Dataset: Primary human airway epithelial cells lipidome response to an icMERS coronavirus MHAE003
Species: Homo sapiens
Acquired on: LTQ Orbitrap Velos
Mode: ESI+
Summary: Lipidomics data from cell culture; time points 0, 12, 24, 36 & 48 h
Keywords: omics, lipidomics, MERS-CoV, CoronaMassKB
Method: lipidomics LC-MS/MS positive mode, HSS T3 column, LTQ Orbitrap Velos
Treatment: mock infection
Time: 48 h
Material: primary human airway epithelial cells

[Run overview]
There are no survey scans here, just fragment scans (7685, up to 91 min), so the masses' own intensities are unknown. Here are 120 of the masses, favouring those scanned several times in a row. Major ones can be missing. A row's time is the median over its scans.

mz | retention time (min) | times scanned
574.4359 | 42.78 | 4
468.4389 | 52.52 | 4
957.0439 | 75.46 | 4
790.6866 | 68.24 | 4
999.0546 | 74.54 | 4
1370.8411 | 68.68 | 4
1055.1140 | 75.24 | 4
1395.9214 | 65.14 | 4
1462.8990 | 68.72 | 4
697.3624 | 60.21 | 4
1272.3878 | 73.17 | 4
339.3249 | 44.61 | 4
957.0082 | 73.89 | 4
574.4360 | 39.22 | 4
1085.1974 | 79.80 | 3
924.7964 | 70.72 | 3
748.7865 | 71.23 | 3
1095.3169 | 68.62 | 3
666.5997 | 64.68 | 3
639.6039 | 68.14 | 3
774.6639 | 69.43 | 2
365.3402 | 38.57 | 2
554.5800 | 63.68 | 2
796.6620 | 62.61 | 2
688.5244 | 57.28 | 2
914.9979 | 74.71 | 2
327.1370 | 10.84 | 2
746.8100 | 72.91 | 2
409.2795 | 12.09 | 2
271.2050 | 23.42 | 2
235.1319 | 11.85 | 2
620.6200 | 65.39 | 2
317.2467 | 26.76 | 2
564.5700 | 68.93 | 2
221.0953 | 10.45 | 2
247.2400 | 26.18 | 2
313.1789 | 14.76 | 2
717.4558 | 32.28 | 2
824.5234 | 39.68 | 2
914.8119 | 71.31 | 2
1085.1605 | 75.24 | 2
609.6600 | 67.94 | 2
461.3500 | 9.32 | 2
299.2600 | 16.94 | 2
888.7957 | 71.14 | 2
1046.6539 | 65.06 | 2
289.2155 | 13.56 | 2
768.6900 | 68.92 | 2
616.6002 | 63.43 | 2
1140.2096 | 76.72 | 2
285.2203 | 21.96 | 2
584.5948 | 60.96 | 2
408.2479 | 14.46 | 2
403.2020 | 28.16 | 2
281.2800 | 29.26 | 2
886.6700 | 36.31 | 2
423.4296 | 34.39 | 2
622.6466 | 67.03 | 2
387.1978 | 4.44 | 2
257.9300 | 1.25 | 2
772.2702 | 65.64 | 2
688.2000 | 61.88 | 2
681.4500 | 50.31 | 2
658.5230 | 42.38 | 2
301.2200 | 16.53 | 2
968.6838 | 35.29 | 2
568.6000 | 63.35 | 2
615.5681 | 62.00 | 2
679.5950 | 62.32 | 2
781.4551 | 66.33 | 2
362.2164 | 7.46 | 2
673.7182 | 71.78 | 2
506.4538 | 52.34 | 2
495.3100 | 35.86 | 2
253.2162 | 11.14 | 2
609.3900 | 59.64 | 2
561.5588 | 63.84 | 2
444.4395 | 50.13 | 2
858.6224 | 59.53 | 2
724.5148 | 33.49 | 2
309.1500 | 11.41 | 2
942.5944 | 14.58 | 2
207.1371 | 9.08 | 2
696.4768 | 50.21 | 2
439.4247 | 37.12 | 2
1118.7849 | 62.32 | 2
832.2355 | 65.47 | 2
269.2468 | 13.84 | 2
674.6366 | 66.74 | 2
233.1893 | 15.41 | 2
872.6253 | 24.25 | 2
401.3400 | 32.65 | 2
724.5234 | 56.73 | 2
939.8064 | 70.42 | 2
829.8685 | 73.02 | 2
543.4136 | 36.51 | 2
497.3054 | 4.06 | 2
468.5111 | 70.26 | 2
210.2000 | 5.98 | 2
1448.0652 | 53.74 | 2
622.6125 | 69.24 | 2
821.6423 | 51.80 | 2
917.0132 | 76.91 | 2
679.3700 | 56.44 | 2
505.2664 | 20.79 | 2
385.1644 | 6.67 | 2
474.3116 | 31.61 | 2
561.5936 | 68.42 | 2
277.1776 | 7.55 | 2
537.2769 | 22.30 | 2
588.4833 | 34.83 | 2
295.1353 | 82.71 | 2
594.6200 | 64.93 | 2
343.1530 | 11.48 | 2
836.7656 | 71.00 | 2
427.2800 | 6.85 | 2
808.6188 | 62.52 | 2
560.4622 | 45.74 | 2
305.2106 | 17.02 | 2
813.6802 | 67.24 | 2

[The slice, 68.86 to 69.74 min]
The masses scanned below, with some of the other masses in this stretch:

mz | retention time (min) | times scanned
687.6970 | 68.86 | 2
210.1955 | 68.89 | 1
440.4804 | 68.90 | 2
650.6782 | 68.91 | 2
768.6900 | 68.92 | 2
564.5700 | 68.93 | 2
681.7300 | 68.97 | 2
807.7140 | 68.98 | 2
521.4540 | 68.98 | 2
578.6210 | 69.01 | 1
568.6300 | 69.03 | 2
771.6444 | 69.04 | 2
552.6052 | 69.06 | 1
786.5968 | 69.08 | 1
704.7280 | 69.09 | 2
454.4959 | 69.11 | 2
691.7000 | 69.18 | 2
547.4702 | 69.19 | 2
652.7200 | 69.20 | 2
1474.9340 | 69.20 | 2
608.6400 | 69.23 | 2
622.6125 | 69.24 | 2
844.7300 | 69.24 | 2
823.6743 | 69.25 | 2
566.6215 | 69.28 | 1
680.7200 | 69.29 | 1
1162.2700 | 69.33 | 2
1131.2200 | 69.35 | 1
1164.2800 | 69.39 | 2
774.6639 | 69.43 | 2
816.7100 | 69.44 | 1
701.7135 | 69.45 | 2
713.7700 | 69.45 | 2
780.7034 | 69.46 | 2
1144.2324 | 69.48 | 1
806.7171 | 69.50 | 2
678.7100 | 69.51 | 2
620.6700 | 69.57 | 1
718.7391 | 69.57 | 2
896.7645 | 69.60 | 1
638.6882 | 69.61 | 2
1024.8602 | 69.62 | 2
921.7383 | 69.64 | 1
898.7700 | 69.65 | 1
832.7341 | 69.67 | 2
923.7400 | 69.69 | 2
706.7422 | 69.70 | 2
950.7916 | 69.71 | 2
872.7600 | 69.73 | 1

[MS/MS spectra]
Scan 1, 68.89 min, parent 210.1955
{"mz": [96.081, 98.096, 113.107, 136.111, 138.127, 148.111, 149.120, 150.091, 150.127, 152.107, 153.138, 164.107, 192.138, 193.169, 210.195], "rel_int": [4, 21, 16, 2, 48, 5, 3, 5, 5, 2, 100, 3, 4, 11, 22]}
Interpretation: C12H24N3+; most likely C12H23N3 as [M+H]+. No structure assigned.
Peak formulas, by exact mass: 96.081 = C6H10N+; 98.096 = C6H12N+; 113.107 = C6H13N2+ (C6H11N lost); 138.127 = C9H16N+ (C3H8N2 lost); 150.127 = C10H16N+ (C2H8N2 lost); 153.138 = C9H17N2+ (C3H7N lost); 193.169 = C12H21N2+ (NH3 lost); 210.195 = precursor

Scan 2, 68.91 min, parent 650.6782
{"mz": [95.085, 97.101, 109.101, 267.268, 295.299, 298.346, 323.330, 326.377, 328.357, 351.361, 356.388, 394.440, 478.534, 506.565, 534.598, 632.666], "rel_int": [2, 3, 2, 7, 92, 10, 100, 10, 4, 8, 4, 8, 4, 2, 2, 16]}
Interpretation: Tentative composition C43H88NO2+.
Peak formulas, by exact mass: 267.268 = C18H35O+; 295.299 = C20H39O+; 298.346 = C20H44N+; 323.330 = C22H43O+; 326.377 = C22H48N+; 328.357 = C21H46NO+; 351.361 = C24H47O+; 356.388 = C23H50NO+; 394.440 = C27H56N+; 632.666 = C43H86NO+ (H2O lost)

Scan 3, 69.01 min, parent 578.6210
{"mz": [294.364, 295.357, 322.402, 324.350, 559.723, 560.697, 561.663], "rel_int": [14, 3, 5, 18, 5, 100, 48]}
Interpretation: Tentative composition C39H80NO+. This scan alone may not settle the call.

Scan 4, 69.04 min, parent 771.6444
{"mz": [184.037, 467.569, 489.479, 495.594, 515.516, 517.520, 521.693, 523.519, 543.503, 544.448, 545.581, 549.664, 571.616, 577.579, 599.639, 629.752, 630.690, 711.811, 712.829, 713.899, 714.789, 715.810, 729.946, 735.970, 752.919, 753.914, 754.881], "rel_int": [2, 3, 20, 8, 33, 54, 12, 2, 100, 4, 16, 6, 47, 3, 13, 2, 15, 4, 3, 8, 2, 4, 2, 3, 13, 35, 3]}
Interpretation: The ion is C47H88NaO6+. This scan alone may not settle the call.

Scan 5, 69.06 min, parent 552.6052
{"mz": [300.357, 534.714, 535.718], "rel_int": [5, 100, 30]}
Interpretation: Tentative composition C37H78NO+.

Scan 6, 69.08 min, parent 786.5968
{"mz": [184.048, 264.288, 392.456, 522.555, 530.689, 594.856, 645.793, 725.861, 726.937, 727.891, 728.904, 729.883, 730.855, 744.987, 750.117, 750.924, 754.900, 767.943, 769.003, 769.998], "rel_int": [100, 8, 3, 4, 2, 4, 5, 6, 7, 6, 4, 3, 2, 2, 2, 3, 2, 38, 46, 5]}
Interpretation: Tentative composition C44H85NO8P+. Likely class: Glycerophospholipids.

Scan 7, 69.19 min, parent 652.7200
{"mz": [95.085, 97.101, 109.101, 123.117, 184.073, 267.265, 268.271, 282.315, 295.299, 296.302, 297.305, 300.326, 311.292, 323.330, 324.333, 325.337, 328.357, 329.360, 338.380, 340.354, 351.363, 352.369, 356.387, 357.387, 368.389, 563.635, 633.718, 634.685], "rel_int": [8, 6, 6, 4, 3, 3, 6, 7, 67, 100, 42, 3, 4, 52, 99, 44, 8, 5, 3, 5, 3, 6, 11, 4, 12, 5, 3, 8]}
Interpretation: Low-mass fragments fit 109.101 C8H13+, 97.101 C7H13+, 95.085 C7H11+.

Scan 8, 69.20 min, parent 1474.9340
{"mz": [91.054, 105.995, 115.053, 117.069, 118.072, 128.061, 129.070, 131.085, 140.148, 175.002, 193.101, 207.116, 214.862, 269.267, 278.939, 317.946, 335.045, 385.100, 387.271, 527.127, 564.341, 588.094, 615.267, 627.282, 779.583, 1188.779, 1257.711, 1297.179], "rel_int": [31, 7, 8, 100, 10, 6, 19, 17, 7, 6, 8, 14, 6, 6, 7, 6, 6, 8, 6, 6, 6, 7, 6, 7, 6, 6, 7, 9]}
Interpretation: Low-mass fragments fit 131.085 C10H11+, 129.070 C10H9+, 117.069 C9H9+, 115.053 C9H7+, 91.054 C7H7+. Often a marker: 91.054 (benzyl or tropylium); isomers are possible.

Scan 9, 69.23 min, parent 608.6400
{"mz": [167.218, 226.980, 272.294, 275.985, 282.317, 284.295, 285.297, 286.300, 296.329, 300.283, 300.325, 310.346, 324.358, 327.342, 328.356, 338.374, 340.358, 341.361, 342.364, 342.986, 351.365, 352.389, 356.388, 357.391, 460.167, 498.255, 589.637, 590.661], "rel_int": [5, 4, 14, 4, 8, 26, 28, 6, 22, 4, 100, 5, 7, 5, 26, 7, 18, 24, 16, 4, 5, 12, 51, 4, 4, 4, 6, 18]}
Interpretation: Likely inorganic or metal-containing ion. This scan alone may not settle the call.

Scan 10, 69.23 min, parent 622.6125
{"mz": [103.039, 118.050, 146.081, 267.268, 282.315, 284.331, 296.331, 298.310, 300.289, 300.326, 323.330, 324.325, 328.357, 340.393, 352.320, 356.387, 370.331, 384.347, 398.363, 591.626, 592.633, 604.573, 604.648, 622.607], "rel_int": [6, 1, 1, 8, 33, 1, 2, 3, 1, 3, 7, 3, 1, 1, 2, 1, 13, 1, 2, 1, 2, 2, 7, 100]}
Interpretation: Tentative composition C40H80NO3+. This scan alone may not settle the call.
Peak formulas, by exact mass: 103.039 = C4H7O3+; 118.050 = C4H8NO3+; 267.268 = C18H35O+; 282.315 = C19H40N+; 296.331 = C20H42N+; 298.310 = C19H40NO+; 300.326 = C19H42NO+; 323.330 = C22H43O+; 324.325 = C21H42NO+; 352.320 = C22H42NO2+; 370.331 = C22H44NO3+; 398.363 = C24H48NO3+; 622.607 = precursor

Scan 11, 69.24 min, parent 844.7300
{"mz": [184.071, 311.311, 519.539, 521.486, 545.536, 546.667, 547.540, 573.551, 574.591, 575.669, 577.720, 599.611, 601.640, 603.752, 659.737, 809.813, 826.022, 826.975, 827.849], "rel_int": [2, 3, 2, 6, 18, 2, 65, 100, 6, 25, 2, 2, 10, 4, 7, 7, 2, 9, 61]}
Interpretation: The ion is C53H98NO6+. This scan alone may not settle the call.

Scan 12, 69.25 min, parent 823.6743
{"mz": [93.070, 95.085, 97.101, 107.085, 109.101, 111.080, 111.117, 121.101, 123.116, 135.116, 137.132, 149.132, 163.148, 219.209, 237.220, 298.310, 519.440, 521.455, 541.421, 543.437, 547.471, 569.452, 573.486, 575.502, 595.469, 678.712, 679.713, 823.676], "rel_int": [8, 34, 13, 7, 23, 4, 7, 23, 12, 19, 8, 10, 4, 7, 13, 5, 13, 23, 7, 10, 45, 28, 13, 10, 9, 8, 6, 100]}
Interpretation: Tentative composition C51H92NaO6+.
Peak formulas, by exact mass: 93.070 = C7H9+; 95.085 = C7H11+; 97.101 = C7H13+; 107.085 = C8H11+; 109.101 = C8H13+; 111.080 = C7H11O+; 111.117 = C8H15+; 121.101 = C9H13+; 123.116 = C9H15+; 135.116 = C10H15+; 137.132 = C10H17+; 149.132 = C11H17+; 163.148 = C12H19+; 237.220 = C16H29O+; 595.469 = C37H64NaO4+; 823.676 = precursor

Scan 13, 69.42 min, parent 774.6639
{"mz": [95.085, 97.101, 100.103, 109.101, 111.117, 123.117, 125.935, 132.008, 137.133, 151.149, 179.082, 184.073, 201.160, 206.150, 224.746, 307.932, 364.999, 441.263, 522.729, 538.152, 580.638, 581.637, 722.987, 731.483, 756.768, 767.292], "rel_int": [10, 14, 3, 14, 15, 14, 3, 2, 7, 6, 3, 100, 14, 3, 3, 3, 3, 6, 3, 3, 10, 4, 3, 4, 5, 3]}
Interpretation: Low-mass fragments fit 151.149 C11H19+, 137.133 C10H17+, 123.117 C9H15+, 111.117 C8H15+, 109.101 C8H13+, 97.101 C7H13+, 95.085 C7H11+.

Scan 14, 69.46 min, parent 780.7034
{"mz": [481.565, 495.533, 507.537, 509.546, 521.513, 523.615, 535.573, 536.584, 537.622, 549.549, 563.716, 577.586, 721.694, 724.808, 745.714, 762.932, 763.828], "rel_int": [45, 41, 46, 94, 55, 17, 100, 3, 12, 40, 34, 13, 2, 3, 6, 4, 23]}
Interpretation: The ion is C48H94NO6+. This scan alone may not settle the call.

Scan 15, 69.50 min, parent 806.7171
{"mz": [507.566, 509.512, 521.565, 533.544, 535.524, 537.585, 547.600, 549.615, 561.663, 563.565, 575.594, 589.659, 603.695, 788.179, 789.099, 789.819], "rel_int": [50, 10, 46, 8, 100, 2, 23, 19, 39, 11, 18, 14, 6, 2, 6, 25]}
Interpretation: The ion is C50H96NO6+. This scan alone may not settle the call.

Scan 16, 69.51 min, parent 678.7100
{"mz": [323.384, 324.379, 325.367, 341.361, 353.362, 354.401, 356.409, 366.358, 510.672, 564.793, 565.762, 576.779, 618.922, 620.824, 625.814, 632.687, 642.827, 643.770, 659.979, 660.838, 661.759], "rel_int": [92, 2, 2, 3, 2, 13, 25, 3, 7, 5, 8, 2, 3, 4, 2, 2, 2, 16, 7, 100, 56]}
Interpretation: Tentative composition C45H92NO2+. This scan alone may not settle the call. Much of the strong signal is not assigned to this ion.

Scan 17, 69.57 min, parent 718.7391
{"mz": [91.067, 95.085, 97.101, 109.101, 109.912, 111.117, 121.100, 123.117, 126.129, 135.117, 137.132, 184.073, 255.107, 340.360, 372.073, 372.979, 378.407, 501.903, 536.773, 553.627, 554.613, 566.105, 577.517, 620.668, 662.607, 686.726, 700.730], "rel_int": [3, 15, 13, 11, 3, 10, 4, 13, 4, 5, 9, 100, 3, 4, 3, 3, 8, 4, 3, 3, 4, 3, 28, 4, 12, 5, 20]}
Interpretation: Precursor loses H2O to 700.730. Low-mass fragments fit 137.132 C10H17+, 135.117 C10H15+, 123.117 C9H15+, 111.117 C8H15+, 109.101 C8H13+, 97.101 C7H13+, 95.085 C7H11+.

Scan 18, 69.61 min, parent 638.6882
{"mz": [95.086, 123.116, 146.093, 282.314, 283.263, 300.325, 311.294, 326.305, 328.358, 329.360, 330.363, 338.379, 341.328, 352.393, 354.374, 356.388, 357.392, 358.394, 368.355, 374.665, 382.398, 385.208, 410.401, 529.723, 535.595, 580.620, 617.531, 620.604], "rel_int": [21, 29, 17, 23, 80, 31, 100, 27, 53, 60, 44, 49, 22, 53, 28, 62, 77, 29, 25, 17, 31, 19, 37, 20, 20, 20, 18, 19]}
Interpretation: Low-mass fragments fit 123.116 C9H15+, 95.086 C7H11+.

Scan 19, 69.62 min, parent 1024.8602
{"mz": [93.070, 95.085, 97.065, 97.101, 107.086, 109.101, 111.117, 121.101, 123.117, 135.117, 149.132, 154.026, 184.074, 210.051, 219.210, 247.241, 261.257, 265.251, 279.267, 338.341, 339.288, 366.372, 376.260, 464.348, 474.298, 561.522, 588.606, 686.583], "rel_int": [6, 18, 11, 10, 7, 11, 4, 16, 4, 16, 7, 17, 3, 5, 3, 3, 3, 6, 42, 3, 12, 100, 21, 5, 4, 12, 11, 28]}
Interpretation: Low-mass fragments fit 149.132 C11H17+, 135.117 C10H15+, 121.101 C9H13+, 109.101 C8H13+, 107.086 C8H11+, 97.101 C7H13+, 95.085 C7H11+, 93.070 C7H9+.

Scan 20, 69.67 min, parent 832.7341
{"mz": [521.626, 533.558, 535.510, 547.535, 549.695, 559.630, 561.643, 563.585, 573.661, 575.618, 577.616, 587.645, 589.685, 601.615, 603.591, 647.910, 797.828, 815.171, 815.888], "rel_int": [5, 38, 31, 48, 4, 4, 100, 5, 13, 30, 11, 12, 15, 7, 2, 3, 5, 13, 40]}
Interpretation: Tentative composition C52H98NO6+.

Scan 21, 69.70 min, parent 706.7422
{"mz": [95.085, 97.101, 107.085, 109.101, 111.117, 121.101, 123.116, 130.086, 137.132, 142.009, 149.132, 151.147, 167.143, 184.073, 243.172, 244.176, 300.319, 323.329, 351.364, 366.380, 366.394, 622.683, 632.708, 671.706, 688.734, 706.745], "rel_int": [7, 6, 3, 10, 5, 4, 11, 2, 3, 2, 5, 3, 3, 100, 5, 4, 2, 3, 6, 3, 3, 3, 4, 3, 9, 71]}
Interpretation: Low-mass fragments fit 123.116 C9H15+, 111.117 C8H15+, 109.101 C8H13+, 97.101 C7H13+, 95.085 C7H11+.

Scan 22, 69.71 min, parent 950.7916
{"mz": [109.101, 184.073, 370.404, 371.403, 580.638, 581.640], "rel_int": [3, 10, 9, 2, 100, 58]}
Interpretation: Tentative composition C57H108NO9+. This scan alone may not settle the call.
Peak formulas, by exact mass: 370.404 = C24H52NO+; 580.638 = C39H82NO+

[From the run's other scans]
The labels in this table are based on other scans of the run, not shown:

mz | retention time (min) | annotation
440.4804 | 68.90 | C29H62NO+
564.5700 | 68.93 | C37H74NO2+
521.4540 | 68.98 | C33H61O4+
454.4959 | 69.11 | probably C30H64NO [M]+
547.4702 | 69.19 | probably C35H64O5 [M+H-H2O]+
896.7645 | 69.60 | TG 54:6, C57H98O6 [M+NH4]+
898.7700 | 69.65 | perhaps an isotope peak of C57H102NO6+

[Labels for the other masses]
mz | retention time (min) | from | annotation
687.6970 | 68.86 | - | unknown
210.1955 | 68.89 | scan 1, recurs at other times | probably C12H23N3 [M+H]+ (perhaps background, or a peak's tail)
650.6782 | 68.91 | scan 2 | tentatively C43H88NO2+
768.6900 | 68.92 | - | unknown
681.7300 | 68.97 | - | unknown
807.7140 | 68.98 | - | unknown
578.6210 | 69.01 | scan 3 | tentatively C39H80NO+
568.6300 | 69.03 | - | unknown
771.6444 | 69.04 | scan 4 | probably C47H88NaO6+
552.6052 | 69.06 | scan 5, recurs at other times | tentatively C37H78NO+ (perhaps background, or a peak's tail)
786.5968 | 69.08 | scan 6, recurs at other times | tentatively C44H85NO8P+ (perhaps background, or a peak's tail)
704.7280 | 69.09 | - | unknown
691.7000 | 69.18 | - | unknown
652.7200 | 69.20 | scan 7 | unknown
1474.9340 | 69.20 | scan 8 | unknown
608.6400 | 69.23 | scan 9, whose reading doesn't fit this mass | unknown
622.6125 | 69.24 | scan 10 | tentatively C40H80NO3+
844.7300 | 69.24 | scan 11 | probably C53H98NO6+
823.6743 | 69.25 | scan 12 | tentatively C51H92NaO6+
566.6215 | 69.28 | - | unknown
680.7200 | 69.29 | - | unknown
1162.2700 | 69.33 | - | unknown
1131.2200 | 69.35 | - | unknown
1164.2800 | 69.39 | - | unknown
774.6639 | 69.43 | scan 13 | unknown
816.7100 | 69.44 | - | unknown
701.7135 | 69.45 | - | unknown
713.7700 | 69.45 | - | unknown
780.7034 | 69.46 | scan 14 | probably C48H94NO6+
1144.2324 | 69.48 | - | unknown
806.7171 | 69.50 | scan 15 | probably C50H96NO6+
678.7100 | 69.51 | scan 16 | tentatively C45H92NO2+ (the spectrum may be mixed)
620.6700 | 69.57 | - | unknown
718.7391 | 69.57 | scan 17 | unknown
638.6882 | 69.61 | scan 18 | unknown
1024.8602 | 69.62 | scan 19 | unknown
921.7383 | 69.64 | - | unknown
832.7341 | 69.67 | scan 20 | tentatively C52H98NO6+
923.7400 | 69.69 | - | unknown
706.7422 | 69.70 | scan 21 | unknown
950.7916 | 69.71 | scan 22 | tentatively C57H108NO9+
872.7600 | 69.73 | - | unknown